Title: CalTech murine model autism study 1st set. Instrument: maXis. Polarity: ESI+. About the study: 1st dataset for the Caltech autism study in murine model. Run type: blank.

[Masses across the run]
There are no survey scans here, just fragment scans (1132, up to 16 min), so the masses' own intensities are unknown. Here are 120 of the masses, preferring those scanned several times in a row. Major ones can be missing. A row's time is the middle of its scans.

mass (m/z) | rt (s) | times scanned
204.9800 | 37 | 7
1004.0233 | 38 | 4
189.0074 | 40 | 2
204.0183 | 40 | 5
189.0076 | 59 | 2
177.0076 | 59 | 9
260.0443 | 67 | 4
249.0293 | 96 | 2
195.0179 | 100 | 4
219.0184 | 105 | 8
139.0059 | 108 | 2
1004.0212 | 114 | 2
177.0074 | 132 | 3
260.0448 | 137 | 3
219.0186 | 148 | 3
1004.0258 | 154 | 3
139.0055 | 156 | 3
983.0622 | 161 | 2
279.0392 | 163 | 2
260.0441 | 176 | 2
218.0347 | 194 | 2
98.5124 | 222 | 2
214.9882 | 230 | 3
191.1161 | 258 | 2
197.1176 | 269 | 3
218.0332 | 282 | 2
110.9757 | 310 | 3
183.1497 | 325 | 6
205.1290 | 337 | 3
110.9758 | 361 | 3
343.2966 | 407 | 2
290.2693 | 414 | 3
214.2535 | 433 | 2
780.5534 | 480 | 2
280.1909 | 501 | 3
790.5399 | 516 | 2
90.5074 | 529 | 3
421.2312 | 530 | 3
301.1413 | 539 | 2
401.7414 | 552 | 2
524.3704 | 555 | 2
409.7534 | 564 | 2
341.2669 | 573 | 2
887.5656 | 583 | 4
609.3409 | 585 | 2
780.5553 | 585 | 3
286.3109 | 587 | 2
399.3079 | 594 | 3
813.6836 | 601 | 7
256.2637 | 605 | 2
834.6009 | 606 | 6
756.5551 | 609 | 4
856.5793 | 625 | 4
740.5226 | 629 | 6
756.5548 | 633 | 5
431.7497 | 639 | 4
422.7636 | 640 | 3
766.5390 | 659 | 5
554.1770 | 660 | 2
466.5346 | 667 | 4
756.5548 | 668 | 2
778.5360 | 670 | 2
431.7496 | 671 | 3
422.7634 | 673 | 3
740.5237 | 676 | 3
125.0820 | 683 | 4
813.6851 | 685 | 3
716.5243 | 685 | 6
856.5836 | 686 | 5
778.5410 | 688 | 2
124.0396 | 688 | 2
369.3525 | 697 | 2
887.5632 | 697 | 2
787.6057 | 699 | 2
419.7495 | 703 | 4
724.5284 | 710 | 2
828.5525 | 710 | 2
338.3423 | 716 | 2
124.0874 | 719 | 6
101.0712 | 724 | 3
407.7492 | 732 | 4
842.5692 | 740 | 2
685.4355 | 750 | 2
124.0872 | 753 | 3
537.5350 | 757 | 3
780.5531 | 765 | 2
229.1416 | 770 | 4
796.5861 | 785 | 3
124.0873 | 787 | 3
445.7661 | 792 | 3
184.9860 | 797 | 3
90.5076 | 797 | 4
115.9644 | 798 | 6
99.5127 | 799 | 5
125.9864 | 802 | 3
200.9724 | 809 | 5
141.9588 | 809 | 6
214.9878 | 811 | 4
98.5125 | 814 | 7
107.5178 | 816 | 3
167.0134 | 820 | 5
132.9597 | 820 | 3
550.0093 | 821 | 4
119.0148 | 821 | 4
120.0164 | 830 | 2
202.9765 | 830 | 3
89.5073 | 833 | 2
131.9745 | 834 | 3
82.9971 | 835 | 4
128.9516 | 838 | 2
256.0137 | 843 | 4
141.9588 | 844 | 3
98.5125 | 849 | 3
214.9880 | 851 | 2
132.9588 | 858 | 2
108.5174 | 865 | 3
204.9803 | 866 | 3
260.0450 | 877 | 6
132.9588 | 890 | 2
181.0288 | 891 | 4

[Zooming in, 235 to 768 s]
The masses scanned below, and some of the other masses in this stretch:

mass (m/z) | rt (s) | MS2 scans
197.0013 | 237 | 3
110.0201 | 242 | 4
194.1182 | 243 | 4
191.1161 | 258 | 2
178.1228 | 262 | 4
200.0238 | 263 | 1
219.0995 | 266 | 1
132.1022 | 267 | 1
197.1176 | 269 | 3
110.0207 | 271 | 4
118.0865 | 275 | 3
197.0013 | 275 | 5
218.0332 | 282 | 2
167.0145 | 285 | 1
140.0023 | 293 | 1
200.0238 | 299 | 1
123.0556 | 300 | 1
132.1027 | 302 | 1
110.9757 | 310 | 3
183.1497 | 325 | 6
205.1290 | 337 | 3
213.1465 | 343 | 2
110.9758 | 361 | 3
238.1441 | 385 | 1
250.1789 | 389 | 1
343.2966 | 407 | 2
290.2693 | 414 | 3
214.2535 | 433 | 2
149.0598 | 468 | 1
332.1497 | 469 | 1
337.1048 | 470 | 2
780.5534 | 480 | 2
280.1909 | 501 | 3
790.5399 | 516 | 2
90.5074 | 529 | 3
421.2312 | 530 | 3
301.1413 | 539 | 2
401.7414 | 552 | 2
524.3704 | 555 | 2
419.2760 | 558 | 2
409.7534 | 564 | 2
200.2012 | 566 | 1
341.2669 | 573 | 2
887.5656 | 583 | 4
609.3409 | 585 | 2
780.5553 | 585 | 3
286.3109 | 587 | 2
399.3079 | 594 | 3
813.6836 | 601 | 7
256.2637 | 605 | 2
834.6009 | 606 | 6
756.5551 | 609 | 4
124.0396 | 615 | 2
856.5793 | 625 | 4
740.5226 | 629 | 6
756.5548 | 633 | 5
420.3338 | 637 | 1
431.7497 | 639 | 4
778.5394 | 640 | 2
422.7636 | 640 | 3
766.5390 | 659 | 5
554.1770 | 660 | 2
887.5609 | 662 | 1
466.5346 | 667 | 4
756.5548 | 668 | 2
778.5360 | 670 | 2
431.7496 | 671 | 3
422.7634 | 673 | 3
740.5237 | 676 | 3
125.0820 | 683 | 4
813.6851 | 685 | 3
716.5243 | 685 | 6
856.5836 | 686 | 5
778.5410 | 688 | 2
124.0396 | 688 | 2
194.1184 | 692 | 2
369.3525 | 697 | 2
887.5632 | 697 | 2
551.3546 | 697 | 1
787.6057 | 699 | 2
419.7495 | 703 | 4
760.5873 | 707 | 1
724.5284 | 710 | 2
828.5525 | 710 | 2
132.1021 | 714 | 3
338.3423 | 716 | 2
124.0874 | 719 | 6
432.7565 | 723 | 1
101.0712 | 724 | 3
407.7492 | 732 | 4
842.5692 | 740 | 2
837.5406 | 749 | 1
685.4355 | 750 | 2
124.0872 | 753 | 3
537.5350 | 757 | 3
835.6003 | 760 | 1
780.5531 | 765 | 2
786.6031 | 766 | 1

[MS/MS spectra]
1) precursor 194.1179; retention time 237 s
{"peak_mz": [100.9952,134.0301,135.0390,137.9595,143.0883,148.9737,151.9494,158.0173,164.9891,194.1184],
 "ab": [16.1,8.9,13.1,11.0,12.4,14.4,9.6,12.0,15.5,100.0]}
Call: Tentative composition C11H16NO2+. A better scan would help confirm this.

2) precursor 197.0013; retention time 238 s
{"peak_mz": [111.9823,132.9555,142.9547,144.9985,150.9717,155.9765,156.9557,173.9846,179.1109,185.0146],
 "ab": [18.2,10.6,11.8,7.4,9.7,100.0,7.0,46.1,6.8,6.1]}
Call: Likely inorganic or metal-containing ion.

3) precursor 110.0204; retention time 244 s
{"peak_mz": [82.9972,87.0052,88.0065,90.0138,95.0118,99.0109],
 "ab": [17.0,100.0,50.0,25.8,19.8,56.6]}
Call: Likely inorganic or metal-containing ion. A better scan would help confirm this.

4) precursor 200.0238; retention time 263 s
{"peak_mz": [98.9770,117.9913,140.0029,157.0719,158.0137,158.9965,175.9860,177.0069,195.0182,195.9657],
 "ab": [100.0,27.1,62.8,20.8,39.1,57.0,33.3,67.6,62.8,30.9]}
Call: Likely calcium adduct ion: CaC6H10NO4+.

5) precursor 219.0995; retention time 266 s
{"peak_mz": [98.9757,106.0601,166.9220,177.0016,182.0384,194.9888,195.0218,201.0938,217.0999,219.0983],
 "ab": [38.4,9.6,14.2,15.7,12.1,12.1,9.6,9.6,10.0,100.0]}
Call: Tentative composition C11H16NaO3+. Another ion of the same compound would help confirm this.

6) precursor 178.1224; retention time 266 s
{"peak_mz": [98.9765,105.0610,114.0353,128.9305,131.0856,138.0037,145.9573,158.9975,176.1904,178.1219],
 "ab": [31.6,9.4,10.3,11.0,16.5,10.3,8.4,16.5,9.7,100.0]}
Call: Tentative composition C11H16NO+. A better scan would help confirm this.

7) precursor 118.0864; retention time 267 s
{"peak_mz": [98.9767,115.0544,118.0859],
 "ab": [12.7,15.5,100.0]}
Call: Tentative composition C5H12NO2+. A better scan would help confirm this.

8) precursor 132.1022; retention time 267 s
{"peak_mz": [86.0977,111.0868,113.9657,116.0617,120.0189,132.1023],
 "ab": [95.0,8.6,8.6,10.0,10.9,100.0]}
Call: The ion is C6H14NO2+. A better scan would help confirm this.

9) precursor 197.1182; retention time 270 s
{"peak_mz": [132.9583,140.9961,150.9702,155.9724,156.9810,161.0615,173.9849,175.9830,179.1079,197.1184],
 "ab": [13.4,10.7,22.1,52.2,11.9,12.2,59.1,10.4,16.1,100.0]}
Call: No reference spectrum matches. No formula scored well. Losses from the precursor: H2O to 179.1079.

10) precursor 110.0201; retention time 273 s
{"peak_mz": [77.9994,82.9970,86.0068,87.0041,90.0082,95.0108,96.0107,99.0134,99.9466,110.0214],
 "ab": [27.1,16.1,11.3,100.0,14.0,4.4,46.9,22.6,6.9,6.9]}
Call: Likely inorganic or metal-containing ion. A better scan would help confirm this.

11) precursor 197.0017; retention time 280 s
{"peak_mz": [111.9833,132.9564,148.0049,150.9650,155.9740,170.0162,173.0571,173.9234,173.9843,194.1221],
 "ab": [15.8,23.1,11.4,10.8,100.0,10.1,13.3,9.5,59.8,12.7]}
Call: Tentative composition C7H5N2O3S+. Some main peaks are unassigned, so the spectrum may be mixed.

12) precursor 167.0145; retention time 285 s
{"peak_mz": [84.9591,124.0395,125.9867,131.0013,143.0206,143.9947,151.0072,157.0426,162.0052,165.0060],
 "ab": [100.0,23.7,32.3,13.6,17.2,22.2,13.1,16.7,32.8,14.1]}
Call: Likely manganese adduct ion: MnC6H10NO+.

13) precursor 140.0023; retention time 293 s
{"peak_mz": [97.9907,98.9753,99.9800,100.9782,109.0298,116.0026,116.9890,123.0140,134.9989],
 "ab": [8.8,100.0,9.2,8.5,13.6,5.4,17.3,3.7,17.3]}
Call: Likely inorganic or metal-containing ion.

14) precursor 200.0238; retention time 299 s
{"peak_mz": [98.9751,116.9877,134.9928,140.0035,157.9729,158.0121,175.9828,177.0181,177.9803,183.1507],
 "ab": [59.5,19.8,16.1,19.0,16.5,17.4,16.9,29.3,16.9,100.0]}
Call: Likely calcium adduct ion: CaC6H10NO4+. A better scan would help confirm this.

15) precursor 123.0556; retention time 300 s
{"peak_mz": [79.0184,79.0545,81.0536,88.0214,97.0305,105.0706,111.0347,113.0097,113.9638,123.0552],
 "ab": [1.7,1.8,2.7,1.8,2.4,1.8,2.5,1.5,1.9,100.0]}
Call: Tentative composition C6H7N2O+. The call may need more than this one scan.

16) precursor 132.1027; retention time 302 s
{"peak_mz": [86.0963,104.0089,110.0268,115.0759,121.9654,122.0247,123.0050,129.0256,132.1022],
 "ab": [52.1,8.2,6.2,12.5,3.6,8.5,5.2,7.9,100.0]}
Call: [M+H]+ of C6H13NO2; a weak lead is Leucine, CC(C)CC(N)C(=O)O or something close to it. Likely class: Carboxylic acids and derivatives. A better scan would help confirm this.
Peaks:
- 86.0963: C5H12N+ (loss of CH2O2)
- 115.0759: C6H11O2+ (loss of NH3)
- 132.1022: precursor

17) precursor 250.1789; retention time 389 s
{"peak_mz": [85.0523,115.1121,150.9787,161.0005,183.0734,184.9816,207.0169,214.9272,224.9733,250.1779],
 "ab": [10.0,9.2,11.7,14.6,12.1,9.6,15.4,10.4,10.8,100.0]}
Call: Tentative composition C13H25NNaO2+. Another ion of the same compound would help confirm this.

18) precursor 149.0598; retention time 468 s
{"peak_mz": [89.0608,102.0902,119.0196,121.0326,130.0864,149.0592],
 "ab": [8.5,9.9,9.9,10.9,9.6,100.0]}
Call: Tentative composition C9H9O2+.

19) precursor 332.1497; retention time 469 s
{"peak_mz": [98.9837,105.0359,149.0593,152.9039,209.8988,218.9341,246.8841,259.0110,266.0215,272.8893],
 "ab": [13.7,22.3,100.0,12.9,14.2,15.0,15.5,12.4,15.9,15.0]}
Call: Tentative composition C18H22NO5+. Some main peaks are unassigned, so the spectrum may be mixed.

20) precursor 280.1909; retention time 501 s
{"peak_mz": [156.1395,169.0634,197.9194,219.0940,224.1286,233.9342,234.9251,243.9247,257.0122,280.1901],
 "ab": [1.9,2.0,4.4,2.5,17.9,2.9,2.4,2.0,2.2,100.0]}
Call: Likely formula C16H25NO3 ([M+H]+, ion C16H26NO3+).

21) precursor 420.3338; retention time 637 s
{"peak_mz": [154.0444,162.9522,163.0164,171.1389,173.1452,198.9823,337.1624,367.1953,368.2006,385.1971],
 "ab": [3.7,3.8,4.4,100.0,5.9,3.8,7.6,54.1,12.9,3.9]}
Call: Tentative composition C22H46NO6+. A better scan would help confirm this.

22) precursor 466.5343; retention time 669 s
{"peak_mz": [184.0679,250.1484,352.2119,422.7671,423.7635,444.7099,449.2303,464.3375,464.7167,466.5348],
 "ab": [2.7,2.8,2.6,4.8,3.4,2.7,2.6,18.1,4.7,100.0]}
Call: Tentative composition C32H68N+.

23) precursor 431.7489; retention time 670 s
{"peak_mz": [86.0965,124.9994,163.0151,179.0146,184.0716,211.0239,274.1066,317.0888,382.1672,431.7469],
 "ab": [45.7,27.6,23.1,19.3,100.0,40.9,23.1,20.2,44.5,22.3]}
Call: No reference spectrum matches. No formula scored well.

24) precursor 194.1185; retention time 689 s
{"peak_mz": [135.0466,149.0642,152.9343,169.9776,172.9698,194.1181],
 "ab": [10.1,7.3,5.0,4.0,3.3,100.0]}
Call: The ion is C11H16NO2+. A better scan would help confirm this.

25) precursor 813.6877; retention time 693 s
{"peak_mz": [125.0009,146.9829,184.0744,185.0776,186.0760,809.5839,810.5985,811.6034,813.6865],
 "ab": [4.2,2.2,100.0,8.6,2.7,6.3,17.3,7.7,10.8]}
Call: Likely formula C47H93N2O6P ([M+H]+, ion C47H94N2O6P+). Likely class: Sphingolipids.

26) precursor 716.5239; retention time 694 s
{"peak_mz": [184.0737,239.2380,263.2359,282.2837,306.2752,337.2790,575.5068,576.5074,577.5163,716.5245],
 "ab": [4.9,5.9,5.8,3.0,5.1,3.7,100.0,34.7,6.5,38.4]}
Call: Fragments are those of a phosphatidylethanolamine. Mass fits PE 34:2, C39H74NO8P, as [M+H]+. Sum composition; the individual chains are not resolved.
Peaks:
- 263.2359: C18H31O+
- 577.5163: C37H69O4+ (loss of C2H6NO4P)
- 716.5245: precursor

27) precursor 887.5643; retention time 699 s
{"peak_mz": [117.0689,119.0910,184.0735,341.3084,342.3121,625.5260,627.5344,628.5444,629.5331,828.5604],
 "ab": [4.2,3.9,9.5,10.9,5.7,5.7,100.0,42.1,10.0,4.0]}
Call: Likely formula C47H83O13P ([M+H]+, ion C47H84O13P+). Likely class: Glycerophospholipids.
Peaks:
- 117.0689: C9H9+
- 625.5260: C38H74O4P+
- 627.5344: C41H71O4+
- 628.5444: C41H72O4+•
- 629.5331: C37H73O7+

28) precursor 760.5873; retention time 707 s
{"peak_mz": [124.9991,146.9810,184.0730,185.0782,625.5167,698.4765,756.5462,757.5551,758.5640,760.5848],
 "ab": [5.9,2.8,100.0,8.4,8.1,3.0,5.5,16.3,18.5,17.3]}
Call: Likely formula C42H82NO8P ([M+H]+, ion C42H83NO8P+).
Peaks:
- 124.9991: C2H6O4P+
- 184.0730: C5H15NO4P+
- 760.5848: precursor

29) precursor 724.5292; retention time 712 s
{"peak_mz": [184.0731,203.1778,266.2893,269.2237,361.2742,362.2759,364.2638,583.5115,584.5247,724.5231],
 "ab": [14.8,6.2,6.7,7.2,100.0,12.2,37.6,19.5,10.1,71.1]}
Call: The ion is C41H75NO7P+. Likely class: Glycerophospholipids.
Peaks:
- 184.0731: C5H15NO4P+
- 203.1778: C15H23+
- 269.2237: C20H29+
- 361.2742: C23H37O3+
- 364.2638: C25H34NO+
- 724.5231: precursor

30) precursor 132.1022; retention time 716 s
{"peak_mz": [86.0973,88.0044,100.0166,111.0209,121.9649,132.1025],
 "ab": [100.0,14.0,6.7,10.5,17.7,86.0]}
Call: Likely formula C6H13NO2 ([M+H]+, ion C6H14NO2+). Likely class: Carboxylic acids and derivatives.
Peaks:
- 86.0973: C5H12N+ (loss of CH2O2)
- 132.1025: precursor

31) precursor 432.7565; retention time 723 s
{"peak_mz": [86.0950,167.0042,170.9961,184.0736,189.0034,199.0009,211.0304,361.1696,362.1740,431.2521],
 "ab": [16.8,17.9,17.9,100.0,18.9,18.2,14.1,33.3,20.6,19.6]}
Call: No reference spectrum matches. No formula scored well.

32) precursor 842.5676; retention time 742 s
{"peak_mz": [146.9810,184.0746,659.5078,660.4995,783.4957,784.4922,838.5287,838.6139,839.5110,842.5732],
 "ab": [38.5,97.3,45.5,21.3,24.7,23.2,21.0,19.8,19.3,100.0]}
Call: Tentative composition C49H81NO8P+.

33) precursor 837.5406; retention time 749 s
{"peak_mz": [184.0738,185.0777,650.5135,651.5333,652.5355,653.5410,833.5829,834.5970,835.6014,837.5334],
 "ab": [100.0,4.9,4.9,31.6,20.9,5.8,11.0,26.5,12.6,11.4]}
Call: Likely the lipid PS 40:6 (C46H78NO10P, [M+H]+). What was isolated is the M+1 isotope of that ion.

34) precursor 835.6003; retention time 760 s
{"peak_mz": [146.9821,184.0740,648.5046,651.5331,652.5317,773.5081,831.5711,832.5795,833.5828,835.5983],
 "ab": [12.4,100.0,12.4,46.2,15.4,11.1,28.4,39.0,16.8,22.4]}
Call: Likely the lipid PC 40:6 (C48H84NO8P, [M+H]+). What was isolated is the M+1 isotope of that ion.

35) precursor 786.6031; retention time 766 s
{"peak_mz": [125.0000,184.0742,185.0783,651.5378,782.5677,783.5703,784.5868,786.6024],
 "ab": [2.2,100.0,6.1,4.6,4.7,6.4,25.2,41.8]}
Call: Level 3: PC 36:2 | C44H84NO8P | [M+H]+.

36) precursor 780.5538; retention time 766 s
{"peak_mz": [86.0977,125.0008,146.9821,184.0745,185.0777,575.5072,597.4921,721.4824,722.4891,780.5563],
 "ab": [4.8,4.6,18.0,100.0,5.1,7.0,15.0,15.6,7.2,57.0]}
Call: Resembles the [M+Na]+ spectrum of PC 36:1 (m/z 810.5983); the precursor differs by -C2H6. Likely C42H80NO8P, observed as [M+Na]+. Treat the relationship as a lead only.
Peaks:
- 146.9821: C2H5NaO4P+
- 780.5563: precursor

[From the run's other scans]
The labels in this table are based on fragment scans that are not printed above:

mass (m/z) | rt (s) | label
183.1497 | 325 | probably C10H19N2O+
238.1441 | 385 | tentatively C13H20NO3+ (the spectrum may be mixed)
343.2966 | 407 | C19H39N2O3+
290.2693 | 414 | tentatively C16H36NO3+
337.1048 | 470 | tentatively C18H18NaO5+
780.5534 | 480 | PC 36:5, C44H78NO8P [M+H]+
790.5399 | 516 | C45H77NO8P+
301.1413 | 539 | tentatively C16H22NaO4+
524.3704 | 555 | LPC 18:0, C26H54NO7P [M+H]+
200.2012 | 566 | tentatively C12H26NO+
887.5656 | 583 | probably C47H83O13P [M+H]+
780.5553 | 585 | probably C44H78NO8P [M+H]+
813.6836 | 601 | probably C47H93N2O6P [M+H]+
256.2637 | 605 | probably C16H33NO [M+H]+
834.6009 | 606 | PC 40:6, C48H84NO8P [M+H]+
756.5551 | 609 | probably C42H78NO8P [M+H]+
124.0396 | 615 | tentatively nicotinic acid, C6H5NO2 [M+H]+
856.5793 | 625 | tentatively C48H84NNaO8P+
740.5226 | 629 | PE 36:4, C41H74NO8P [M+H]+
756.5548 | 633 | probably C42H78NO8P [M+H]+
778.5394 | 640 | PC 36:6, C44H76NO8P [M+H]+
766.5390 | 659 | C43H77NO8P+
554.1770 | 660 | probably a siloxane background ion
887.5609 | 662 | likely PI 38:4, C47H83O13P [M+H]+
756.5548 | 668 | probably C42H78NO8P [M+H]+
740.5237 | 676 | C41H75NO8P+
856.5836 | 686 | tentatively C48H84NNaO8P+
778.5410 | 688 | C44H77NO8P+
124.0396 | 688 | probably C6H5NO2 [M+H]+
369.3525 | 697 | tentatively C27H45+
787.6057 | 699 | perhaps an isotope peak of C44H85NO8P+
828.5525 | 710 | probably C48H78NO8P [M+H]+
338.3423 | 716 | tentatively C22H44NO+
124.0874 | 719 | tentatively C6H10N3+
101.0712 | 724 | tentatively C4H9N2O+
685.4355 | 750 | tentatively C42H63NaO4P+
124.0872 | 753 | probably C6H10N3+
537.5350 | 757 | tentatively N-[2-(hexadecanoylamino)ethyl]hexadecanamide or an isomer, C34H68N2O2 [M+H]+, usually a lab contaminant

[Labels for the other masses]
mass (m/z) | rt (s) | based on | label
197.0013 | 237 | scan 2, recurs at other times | probably an inorganic or metal-containing ion (perhaps background, or a peak's tail)
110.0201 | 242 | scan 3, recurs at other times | probably an inorganic or metal-containing ion (perhaps background, or a peak's tail)
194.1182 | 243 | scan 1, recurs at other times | tentatively C11H16NO2+ (perhaps background, or a peak's tail)
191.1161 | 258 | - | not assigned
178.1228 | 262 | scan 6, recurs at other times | tentatively C11H16NO+ (perhaps background, or a peak's tail)
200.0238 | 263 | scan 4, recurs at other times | probably a calcium adduct ion (perhaps background, or a peak's tail)
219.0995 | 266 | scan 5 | tentatively C11H16NaO3+
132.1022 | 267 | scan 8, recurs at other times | probably C6H14NO2+ (perhaps background, or a peak's tail)
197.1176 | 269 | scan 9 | not assigned
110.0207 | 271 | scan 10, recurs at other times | probably an inorganic or metal-containing ion (perhaps background, or a peak's tail)
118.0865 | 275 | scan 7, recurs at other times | tentatively C5H12NO2+ (perhaps background, or a peak's tail)
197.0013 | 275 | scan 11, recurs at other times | tentatively C7H5N2O3S+ (the spectrum may be mixed) (perhaps background, or a peak's tail)
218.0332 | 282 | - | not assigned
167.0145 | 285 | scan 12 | probably a manganese adduct ion
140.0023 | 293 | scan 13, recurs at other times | probably an inorganic or metal-containing ion (perhaps background, or a peak's tail)
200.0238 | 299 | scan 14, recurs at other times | probably a calcium adduct ion (perhaps background, or a peak's tail)
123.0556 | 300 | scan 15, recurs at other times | tentatively C6H7N2O+ (perhaps background, or a peak's tail)
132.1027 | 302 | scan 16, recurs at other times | tentatively Leucine or an isomer, C6H13NO2 [M+H]+ (perhaps background, or a peak's tail)
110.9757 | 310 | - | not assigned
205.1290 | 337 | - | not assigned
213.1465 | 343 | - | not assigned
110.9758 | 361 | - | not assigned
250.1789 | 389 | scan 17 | tentatively C13H25NNaO2+
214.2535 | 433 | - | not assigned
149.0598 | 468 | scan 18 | tentatively C9H9O2+
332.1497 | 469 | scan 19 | tentatively C18H22NO5+ (the spectrum may be mixed)
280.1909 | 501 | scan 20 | probably C16H25NO3 [M+H]+
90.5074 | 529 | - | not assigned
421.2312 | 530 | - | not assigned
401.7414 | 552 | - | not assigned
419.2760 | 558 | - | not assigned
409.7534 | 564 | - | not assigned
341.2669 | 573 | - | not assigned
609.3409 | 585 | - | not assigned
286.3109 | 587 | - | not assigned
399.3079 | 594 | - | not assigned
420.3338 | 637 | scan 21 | tentatively C22H46NO6+
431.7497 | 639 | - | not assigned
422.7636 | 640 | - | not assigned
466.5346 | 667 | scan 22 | tentatively C32H68N+
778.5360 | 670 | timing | probably [M+Na]+ of the molecule that gives 756.5548 (C42H78NO8P)
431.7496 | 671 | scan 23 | not assigned
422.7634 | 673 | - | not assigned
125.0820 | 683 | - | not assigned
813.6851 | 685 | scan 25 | probably C47H93N2O6P [M+H]+
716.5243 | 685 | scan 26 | PE 34:2, C39H74NO8P [M+H]+
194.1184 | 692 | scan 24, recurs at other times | probably C11H16NO2+ (perhaps background, or a peak's tail)
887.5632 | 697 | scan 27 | probably C47H83O13P [M+H]+
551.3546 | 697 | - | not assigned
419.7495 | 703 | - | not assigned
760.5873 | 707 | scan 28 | probably C42H82NO8P [M+H]+
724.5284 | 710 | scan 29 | C41H75NO7P+
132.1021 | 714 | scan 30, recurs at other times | probably C6H13NO2 [M+H]+ (perhaps background, or a peak's tail)
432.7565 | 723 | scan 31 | not assigned
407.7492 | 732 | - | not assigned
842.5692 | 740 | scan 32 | tentatively C49H81NO8P+
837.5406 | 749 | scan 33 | perhaps an isotope peak of C46H79NO10P+
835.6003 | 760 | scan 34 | perhaps an isotope peak of C48H85NO8P+
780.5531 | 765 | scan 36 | probably C42H80NO8P [M+Na]+
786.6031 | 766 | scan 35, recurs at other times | PC 36:2, C44H84NO8P [M+H]+ (perhaps background, or a peak's tail)

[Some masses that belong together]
- At 668 s, 2 masses probably come from one molecule, C42H78NO8P: 756.5548 [M+H]+ and 778.5360 [M+Na]+.